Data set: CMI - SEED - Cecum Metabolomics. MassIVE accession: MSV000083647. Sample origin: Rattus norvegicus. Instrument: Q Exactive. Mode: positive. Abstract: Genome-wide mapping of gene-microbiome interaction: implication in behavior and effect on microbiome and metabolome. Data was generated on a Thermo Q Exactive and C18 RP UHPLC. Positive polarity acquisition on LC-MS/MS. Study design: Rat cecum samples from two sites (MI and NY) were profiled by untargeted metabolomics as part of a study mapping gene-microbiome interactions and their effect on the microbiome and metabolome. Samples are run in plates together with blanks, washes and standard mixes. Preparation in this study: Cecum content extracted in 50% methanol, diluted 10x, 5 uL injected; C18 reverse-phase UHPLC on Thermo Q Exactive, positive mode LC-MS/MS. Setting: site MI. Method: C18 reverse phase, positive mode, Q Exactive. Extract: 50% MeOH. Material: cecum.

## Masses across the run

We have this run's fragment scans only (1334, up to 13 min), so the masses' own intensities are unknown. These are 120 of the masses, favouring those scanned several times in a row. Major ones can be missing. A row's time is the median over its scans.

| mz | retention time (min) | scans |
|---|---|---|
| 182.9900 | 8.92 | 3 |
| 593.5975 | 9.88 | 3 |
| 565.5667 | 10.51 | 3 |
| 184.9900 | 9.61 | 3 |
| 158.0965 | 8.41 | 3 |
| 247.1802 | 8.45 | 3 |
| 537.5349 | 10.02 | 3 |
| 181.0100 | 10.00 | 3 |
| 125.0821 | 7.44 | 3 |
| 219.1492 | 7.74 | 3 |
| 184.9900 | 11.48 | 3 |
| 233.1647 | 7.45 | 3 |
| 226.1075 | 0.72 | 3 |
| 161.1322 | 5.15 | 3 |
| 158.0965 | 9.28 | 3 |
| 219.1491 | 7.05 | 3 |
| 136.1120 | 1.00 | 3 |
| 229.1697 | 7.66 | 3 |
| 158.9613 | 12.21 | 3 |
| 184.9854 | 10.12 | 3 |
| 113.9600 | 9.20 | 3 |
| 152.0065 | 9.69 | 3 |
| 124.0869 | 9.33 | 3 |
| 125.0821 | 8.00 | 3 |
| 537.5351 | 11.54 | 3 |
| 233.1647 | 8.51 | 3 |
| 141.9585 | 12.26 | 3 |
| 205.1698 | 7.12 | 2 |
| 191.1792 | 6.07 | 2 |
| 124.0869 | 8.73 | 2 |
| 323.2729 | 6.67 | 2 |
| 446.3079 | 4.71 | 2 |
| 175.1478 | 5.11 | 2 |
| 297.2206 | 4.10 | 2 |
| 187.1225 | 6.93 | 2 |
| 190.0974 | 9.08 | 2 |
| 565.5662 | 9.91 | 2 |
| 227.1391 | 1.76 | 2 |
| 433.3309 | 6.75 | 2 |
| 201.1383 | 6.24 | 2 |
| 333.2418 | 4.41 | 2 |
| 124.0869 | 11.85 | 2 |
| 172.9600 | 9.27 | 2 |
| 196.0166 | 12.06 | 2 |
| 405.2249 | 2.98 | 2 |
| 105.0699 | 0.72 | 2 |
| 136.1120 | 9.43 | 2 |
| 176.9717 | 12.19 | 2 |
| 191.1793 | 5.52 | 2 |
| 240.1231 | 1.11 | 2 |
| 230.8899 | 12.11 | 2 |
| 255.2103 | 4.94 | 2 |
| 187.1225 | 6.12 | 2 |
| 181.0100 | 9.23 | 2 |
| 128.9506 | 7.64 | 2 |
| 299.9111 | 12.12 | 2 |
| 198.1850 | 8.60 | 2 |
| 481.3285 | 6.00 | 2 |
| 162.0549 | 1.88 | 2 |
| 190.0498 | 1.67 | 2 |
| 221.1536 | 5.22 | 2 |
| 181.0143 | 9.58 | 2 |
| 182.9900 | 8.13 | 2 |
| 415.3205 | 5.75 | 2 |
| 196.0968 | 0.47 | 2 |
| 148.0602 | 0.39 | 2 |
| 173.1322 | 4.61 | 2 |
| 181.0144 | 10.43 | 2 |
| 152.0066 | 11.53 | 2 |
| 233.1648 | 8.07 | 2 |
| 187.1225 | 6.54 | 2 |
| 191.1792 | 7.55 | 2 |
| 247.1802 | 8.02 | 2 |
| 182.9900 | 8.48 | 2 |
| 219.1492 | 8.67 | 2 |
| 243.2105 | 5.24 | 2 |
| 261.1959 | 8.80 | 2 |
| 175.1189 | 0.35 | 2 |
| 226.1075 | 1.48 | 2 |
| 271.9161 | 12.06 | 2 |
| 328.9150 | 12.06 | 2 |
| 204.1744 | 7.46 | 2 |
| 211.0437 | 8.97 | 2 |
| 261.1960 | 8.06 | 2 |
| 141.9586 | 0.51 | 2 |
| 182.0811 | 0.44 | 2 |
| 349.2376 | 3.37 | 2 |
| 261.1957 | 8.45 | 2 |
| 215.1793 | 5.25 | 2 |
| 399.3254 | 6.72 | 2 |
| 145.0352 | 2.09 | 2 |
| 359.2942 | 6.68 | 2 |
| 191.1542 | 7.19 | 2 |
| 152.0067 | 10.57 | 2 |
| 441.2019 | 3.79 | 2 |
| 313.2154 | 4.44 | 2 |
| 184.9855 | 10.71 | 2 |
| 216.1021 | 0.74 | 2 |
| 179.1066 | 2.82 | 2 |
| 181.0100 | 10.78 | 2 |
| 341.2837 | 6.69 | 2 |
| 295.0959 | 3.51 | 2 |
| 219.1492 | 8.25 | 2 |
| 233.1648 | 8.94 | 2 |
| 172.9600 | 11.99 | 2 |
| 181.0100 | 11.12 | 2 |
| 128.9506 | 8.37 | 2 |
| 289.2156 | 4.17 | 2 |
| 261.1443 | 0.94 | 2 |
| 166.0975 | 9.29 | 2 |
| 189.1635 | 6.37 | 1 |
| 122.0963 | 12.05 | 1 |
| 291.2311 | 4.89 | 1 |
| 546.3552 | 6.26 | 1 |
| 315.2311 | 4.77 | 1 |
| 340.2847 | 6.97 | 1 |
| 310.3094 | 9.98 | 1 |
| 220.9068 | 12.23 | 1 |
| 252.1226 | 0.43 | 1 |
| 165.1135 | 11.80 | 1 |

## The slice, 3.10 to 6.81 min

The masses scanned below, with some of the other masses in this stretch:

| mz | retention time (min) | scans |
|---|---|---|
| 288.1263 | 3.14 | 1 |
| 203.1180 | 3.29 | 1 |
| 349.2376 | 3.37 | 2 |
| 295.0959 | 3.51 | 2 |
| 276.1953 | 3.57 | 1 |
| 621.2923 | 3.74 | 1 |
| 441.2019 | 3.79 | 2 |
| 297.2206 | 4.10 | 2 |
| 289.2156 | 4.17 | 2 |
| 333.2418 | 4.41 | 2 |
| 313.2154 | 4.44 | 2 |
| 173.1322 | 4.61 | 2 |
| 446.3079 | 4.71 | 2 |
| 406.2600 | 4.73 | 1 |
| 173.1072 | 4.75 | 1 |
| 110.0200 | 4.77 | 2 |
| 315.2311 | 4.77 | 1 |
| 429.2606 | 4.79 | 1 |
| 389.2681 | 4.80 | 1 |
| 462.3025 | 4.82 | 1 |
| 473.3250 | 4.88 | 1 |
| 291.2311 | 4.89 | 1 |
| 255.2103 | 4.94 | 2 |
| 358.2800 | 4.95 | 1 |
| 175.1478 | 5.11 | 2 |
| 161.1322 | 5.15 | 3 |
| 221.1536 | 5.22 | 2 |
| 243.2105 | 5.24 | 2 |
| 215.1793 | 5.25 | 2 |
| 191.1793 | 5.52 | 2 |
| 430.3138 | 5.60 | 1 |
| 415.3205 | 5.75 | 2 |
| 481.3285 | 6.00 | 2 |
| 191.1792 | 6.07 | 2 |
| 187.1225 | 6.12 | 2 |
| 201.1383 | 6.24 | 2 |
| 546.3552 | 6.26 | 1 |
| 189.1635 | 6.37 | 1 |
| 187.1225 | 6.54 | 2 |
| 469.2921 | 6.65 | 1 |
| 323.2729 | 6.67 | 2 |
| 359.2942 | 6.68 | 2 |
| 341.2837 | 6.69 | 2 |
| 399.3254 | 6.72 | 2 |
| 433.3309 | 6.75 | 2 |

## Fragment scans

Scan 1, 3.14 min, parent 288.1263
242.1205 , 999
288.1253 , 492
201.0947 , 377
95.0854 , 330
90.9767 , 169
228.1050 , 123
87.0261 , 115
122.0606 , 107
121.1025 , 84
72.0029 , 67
Composition C13H22NO4S+; not identified further. Class: Carboxylic acids and derivatives.
Fragment ions: m/z 87.0261 C4H7S+; m/z 95.0854 C7H11+; m/z 122.0606 C7H8NO+; m/z 201.0947 C10H17O2S+ loss of C3H5NO2; m/z 228.1050 C11H18NO2S+ loss of C2H4O2; m/z 242.1205 C12H20NO2S+ loss of CH2O2; m/z 288.1253 C13H22NO4S+ precursor

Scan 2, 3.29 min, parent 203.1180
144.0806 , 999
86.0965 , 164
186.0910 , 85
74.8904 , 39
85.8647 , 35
C12H15N2O+; most likely C12H14N2O as [M+H]+. No structure assigned.
Possible structures for C12H14N2O [M+H]+ (probability): N-Acetyltryptamine, CC(=O)NCCc1c[nH]c2ccccc12, p=0.19; not listed, p=0.81
Fragment ions: m/z 144.0806 C10H10N+ loss of C2H5NO; m/z 186.0910 C12H12NO+ loss of NH3

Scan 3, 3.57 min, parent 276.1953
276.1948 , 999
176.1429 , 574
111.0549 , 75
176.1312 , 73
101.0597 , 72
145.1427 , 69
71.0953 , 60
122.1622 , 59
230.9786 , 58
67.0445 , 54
C17H26NO2+; most likely C17H25NO2 as [M+H]+. No structure assigned.
Fragment ions: m/z 101.0597 C5H9O2+; m/z 176.1429 C12H18N+; m/z 276.1948 C17H26NO2+ precursor

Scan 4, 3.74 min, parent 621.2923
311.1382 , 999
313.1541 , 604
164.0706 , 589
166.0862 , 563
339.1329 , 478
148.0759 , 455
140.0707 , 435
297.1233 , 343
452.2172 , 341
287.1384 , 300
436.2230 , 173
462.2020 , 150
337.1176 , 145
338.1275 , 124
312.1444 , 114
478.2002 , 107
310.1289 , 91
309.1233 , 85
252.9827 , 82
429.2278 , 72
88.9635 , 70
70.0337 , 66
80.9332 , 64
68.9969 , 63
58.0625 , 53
C33H41N4O8+; most likely C33H40N4O8 as [M+H]+. No structure assigned.
Fragment ions: m/z 68.9969 C3HO2+; m/z 140.0707 C7H10NO2+; m/z 148.0759 C9H10NO+; m/z 164.0706 C9H10NO2+; m/z 166.0862 C9H12NO2+; m/z 287.1384 C16H19N2O3+; m/z 297.1233 C17H17N2O3+; m/z 309.1233 C18H17N2O3+; m/z 310.1289 C15H20NO6+; m/z 311.1382 C18H19N2O3+; m/z 313.1541 C18H21N2O3+; m/z 337.1176 C19H17N2O4+; m/z 338.1275 C22H16N3O+; m/z 339.1329 C19H19N2O4+; m/z 436.2230 C25H30N3O4+; m/z 452.2172 C25H30N3O5+; m/z 462.2020 C26H28N3O5+; m/z 478.2002 C31H28NO4+

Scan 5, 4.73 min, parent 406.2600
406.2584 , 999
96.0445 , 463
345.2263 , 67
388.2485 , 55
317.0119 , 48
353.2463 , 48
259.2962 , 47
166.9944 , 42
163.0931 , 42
Ion formula probably C23H36NO5+. This scan alone may not settle the call.
Fragment ions: m/z 96.0445 C5H6NO+; m/z 388.2485 C23H34NO4+ loss of H2O; m/z 406.2584 C23H36NO5+ precursor

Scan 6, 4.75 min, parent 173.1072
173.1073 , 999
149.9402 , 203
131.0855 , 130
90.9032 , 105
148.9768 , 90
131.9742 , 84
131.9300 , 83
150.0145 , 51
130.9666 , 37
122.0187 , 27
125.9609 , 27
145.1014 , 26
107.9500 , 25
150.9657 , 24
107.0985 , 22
Composition C11H13N2+; not identified further. This scan alone may not settle the call.

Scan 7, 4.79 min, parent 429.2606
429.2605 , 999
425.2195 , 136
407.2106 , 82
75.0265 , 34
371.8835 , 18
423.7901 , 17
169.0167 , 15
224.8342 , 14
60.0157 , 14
Ion formula probably C24H38NaO5+. This scan alone may not settle the call.

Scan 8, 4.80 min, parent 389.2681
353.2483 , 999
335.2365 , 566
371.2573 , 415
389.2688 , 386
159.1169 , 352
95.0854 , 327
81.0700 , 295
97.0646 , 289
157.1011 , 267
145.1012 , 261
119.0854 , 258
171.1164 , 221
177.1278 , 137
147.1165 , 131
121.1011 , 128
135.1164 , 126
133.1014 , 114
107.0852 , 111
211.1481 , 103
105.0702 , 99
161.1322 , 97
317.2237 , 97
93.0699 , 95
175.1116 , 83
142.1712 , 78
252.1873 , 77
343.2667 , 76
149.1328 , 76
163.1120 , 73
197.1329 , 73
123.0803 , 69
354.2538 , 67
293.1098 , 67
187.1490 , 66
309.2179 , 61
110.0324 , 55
C24H37O4+; most likely C24H40O6 as [M+H-2H2O]+. No structure assigned. Class: Steroids and steroid derivatives.
Possible structures (probability): 3beta,7alpha,12alpha-Trihydroxychol-5-en-24-oic Acid, CC(CCC(=O)O)C1CCC2C3C(O)C=C4CC(O)CCC4(C)C3CC(O)C12C as [M+H-H2O]+, p=0.11; CC(CCC(=O)O)C1CCC2C3C(O)C(O)C4CC(O)CCC4(C)C3CC(O)C12C as [M+H-2H2O]+, p=0.05; CC(CCC(=O)O)C1CCC2C3C(=O)C(O)C4CC(O)CCC4(C)C3CCC12C as [M+H-H2O]+, p=0.04; not listed, p=0.80
Fragment ions: m/z 81.0700 C6H9+; m/z 93.0699 C7H9+; m/z 95.0854 C7H11+; m/z 97.0646 C6H9O+; m/z 105.0702 C8H9+; m/z 107.0852 C8H11+; m/z 119.0854 C9H11+; m/z 121.1011 C9H13+; m/z 123.0803 C8H11O+; m/z 133.1014 C10H13+; m/z 135.1164 C10H15+; m/z 145.1012 C11H13+; m/z 147.1165 C11H15+; m/z 149.1328 C11H17+; m/z 157.1011 C12H13+; m/z 159.1169 C12H15+; m/z 161.1322 C12H17+; m/z 163.1120 C11H15O+; m/z 171.1164 C13H15+; m/z 175.1116 C12H15O+; m/z 177.1278 C12H17O+; m/z 187.1490 C14H19+; m/z 197.1329 C15H17+; m/z 211.1481 C16H19+; m/z 335.2365 C24H31O+ loss of 3 H2O; m/z 353.2483 C24H33O2+ loss of 2 H2O; m/z 371.2573 C24H35O3+ loss of H2O; m/z 389.2688 C24H37O4+ precursor

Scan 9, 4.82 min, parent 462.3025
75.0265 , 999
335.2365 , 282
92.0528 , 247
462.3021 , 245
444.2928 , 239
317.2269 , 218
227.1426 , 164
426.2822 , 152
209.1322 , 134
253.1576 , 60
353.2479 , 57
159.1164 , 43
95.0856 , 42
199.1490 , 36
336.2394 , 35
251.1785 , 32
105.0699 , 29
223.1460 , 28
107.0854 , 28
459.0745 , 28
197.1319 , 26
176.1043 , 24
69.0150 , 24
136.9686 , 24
[M+H-H2O]+ of C27H45NO4S; best candidate, uncertain: CSCCNC(=O)CCC(C)C1CCC2C3C(=O)CC4CC(O)CCC4(C)C3CC(O)C12C.
Possible structures for C27H45NO4S [M+H-H2O]+ (probability): CSCCNC(=O)CCC(C)C1CCC2C3C(=O)CC4CC(O)CCC4(C)C3CC(O)C12C, p=0.58; not listed, p=0.42
Fragment ions: m/z 75.0265 C3H7S+; m/z 92.0528 C3H10NS+; m/z 95.0856 C7H11+; m/z 159.1164 C12H15+; m/z 209.1322 C16H17+; m/z 227.1426 C16H19O+; m/z 253.1576 C18H21O+; m/z 317.2269 C24H29+; m/z 335.2365 C24H31O+; m/z 353.2479 C24H33O2+; m/z 426.2822 C27H40NOS+ loss of 2 H2O; m/z 444.2928 C27H42NO2S+ loss of H2O; m/z 462.3021 C27H44NO3S+ precursor

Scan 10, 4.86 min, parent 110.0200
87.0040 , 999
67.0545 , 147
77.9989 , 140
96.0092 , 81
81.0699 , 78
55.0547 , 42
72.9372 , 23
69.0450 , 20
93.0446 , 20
Likely inorganic or metal-containing ion. This scan alone may not settle the call.

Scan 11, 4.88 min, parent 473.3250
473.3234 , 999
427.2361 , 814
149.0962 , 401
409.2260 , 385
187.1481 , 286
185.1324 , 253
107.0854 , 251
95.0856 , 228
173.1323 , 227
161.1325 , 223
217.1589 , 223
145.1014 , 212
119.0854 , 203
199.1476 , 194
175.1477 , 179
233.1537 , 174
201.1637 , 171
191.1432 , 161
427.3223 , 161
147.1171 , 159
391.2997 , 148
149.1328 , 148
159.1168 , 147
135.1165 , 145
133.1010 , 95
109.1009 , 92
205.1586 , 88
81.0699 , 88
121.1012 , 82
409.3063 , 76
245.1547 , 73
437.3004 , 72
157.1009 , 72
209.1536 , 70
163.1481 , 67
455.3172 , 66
C29H45O5+; most likely C29H44O5 as [M+H]+. No structure assigned. This scan alone may not settle the call.
Fragment ions: m/z 81.0699 C6H9+; m/z 95.0856 C7H11+; m/z 107.0854 C8H11+; m/z 109.1009 C8H13+; m/z 119.0854 C9H11+; m/z 121.1012 C9H13+; m/z 133.1010 C10H13+; m/z 135.1165 C10H15+; m/z 145.1014 C11H13+; m/z 147.1171 C11H15+; m/z 149.0962 C10H13O+; m/z 149.1328 C11H17+; m/z 157.1009 C12H13+; m/z 159.1168 C12H15+; m/z 161.1325 C12H17+; m/z 163.1481 C12H19+; m/z 173.1323 C13H17+; m/z 175.1477 C13H19+; m/z 185.1324 C14H17+; m/z 187.1481 C14H19+; m/z 191.1432 C13H19O+; m/z 199.1476 C15H19+; m/z 201.1637 C15H21+; m/z 205.1586 C14H21O+; m/z 209.1536 C13H21O2+; m/z 217.1589 C15H21O+; m/z 233.1537 C15H21O2+; m/z 391.2997 C28H39O+; m/z 427.3223 C28H43O3+ loss of CH2O2; m/z 455.3172 C29H43O4+ loss of H2O; m/z 473.3234 C29H45O5+ precursor

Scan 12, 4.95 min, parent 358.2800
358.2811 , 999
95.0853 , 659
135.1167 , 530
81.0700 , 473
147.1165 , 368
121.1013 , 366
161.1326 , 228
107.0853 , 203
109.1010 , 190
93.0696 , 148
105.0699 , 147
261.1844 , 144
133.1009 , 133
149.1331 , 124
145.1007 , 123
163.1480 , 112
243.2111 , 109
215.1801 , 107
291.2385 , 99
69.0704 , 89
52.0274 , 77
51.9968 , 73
Fragments with one fitting formula: 147.1165 C11H15+, 145.1007 C11H13+, 135.1167 C10H15+, 133.1009 C10H13+, 121.1013 C9H13+, 109.1010 C8H13+, 107.0853 C8H11+, 105.0699 C8H9+, 95.0853 C7H11+, 93.0696 C7H9+, 81.0700 C6H9+, 69.0704 C5H9+.

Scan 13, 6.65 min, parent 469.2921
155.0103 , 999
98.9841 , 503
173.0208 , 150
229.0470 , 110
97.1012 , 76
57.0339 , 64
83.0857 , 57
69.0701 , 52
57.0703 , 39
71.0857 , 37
[M+H]+ of LPG O-16:1, C22H45O8P.
Fragment ions: m/z 57.0339 C3H5O+; m/z 69.0701 C5H9+; m/z 83.0857 C6H11+; m/z 97.1012 C7H13+; m/z 98.9841 H4O4P+; m/z 155.0103 C3H8O5P+; m/z 173.0208 C3H10O6P+; m/z 229.0470 C6H14O7P+

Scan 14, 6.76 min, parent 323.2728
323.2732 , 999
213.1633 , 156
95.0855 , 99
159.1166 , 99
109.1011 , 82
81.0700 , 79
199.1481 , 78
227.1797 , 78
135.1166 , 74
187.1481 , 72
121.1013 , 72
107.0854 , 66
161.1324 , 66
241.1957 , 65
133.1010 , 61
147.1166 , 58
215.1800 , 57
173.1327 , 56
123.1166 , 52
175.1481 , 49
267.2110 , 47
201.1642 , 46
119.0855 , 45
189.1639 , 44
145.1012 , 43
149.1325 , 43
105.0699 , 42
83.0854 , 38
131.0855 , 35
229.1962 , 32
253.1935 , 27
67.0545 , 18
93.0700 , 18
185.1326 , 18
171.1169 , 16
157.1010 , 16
Composition C24H35+; not identified further.
Fragment ions: m/z 67.0545 C5H7+; m/z 81.0700 C6H9+; m/z 83.0854 C6H11+; m/z 93.0700 C7H9+; m/z 95.0855 C7H11+; m/z 105.0699 C8H9+; m/z 107.0854 C8H11+; m/z 109.1011 C8H13+; m/z 119.0855 C9H11+; m/z 121.1013 C9H13+; m/z 123.1166 C9H15+; m/z 131.0855 C10H11+; m/z 133.1010 C10H13+; m/z 135.1166 C10H15+; m/z 145.1012 C11H13+; m/z 147.1166 C11H15+; m/z 149.1325 C11H17+; m/z 157.1010 C12H13+; m/z 159.1166 C12H15+; m/z 161.1324 C12H17+; m/z 171.1169 C13H15+; m/z 173.1327 C13H17+; m/z 175.1481 C13H19+; m/z 185.1326 C14H17+; m/z 187.1481 C14H19+; m/z 189.1639 C14H21+; m/z 199.1481 C15H19+; m/z 201.1642 C15H21+; m/z 213.1633 C16H21+; m/z 215.1800 C16H23+; m/z 227.1797 C17H23+ loss of C7H12; m/z 241.1957 C18H25+ loss of C6H10; m/z 267.2110 C20H27+ loss of C4H8; m/z 323.2732 C24H35+ precursor

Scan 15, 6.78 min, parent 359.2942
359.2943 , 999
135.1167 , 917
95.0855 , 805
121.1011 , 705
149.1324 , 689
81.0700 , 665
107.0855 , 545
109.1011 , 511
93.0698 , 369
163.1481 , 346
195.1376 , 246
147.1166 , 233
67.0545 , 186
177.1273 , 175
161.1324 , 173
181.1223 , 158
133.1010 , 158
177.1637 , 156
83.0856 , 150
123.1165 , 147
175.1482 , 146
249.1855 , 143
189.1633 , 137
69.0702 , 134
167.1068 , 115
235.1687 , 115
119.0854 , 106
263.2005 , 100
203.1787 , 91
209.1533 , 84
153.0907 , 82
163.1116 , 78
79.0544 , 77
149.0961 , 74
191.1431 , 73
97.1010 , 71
C24H40O3, seen as [M+H-H2O]+. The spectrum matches Lithocholic acid, C12CCC(C(C)CCC(=O)O)C1(C)CCC1C2CCC2CC(O)CCC21C (MSI level 2). Stereochemistry is not determined.
Fragment ions: m/z 67.0545 C5H7+; m/z 69.0702 C5H9+; m/z 79.0544 C6H7+; m/z 81.0700 C6H9+; m/z 83.0856 C6H11+; m/z 93.0698 C7H9+; m/z 95.0855 C7H11+; m/z 97.1010 C7H13+; m/z 107.0855 C8H11+; m/z 109.1011 C8H13+; m/z 119.0854 C9H11+; m/z 121.1011 C9H13+; m/z 123.1165 C9H15+; m/z 133.1010 C10H13+; m/z 135.1167 C10H15+; m/z 147.1166 C11H15+; m/z 149.0961 C10H13O+; m/z 149.1324 C11H17+; m/z 153.0907 C9H13O2+; m/z 161.1324 C12H17+; m/z 163.1116 C11H15O+; m/z 163.1481 C12H19+; m/z 167.1068 C10H15O2+; m/z 175.1482 C13H19+; m/z 177.1273 C12H17O+; m/z 177.1637 C13H21+; m/z 181.1223 C11H17O2+; m/z 189.1633 C14H21+; m/z 191.1431 C13H19O+; m/z 195.1376 C12H19O2+; m/z 203.1787 C15H23+; m/z 209.1533 C13H21O2+; m/z 235.1687 C15H23O2+; m/z 249.1855 C16H25O2+; m/z 263.2005 C17H27O2+ loss of C7H12; m/z 359.2943 C24H39O2+ precursor

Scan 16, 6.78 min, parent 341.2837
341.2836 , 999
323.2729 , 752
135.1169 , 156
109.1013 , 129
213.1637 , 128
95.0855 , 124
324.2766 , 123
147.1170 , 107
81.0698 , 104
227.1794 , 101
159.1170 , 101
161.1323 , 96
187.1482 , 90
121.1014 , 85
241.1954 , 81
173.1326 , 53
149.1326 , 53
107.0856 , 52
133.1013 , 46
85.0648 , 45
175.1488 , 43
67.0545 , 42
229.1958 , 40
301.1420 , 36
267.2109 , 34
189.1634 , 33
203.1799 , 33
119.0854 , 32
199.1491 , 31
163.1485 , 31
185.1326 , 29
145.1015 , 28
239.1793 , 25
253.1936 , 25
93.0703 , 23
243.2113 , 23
Composition C24H37O+; not identified further.
Possible structures (probability): CC(CCC=O)C1CCC2C3CCC4CC(O)CCC4(C)C3=CCC12C as [M+H-H2O]+, p=0.04; CC(=O)CCCC1CCC2C3CC=C4CC(O)CCC4(C)C3CCC12C as [M+H-H2O]+, p=0.03; Lithocholic acid, CC(CCC(=O)O)C1CCC2C3CCC4CC(O)CCC4(C)C3CCC12C as [M+H-2H2O]+, p=0.03; not listed, p=0.90
Fragment ions: m/z 67.0545 C5H7+; m/z 81.0698 C6H9+; m/z 85.0648 C5H9O+; m/z 95.0855 C7H11+; m/z 107.0856 C8H11+; m/z 109.1013 C8H13+; m/z 119.0854 C9H11+; m/z 121.1014 C9H13+; m/z 133.1013 C10H13+; m/z 135.1169 C10H15+; m/z 147.1170 C11H15+; m/z 149.1326 C11H17+; m/z 159.1170 C12H15+; m/z 161.1323 C12H17+; m/z 163.1485 C12H19+; m/z 173.1326 C13H17+; m/z 175.1488 C13H19+; m/z 187.1482 C14H19+; m/z 189.1634 C14H21+; m/z 203.1799 C15H23+; m/z 213.1637 C16H21+; m/z 227.1794 C17H23+; m/z 229.1958 C17H25+; m/z 241.1954 C18H25+; m/z 267.2109 C20H27+ loss of C4H10O; m/z 323.2729 C24H35+ loss of H2O; m/z 341.2836 C24H37O+ precursor

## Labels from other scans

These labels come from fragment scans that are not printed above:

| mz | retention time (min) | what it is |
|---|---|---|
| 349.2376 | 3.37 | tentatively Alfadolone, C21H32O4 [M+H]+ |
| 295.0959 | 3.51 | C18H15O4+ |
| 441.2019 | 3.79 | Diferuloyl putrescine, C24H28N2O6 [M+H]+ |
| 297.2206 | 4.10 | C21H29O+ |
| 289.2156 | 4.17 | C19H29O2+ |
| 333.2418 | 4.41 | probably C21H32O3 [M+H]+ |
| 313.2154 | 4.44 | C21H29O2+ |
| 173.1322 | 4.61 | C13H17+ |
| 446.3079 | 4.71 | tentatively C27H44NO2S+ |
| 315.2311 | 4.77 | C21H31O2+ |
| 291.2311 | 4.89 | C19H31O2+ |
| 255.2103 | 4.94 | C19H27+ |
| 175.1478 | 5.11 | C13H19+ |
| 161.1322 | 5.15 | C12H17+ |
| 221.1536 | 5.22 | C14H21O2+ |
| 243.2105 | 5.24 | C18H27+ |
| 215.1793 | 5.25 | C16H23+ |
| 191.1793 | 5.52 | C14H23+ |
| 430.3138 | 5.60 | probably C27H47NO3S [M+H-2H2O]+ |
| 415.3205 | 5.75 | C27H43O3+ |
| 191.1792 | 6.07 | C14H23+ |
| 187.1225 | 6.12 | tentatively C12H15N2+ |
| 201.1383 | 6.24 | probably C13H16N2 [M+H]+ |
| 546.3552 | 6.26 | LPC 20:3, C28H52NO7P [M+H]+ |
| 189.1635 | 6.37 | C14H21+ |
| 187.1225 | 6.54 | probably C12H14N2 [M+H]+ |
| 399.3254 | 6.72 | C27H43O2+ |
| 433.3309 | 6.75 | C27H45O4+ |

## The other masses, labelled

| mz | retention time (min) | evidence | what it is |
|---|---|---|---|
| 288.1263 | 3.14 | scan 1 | C13H22NO4S+ |
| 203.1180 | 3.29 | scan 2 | probably C12H14N2O [M+H]+ |
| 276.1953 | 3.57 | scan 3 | probably C17H25NO2 [M+H]+ |
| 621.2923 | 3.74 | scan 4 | probably C33H40N4O8 [M+H]+ |
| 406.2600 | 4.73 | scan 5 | tentatively C23H36NO5+ |
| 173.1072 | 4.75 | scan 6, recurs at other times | probably C11H13N2+ (perhaps background, or a peak's tail) |
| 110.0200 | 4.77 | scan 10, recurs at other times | probably an inorganic or metal-containing ion (perhaps background, or a peak's tail) |
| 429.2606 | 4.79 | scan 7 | tentatively C24H38NaO5+ |
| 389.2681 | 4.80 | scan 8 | probably C24H40O6 [M+H-2H2O]+ |
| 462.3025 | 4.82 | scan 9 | tentatively CSCCNC(=O)CCC(C)C1CCC2C3C(=O)CC4CC(O)CCC4(C)C3CC(O)C12C, C27H45NO4S [M+H-H2O]+ |
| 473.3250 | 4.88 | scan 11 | probably C29H44O5 [M+H]+ |
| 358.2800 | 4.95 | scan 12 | not assigned |
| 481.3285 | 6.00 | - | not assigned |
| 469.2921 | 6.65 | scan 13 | LPG O-16:1, C22H45O8P [M+H]+ |
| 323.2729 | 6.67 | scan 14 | C24H35+ |
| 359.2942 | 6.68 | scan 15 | putatively Lithocholic acid, C24H40O3 [M+H-H2O]+ |
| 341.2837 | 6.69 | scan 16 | C24H37O+ |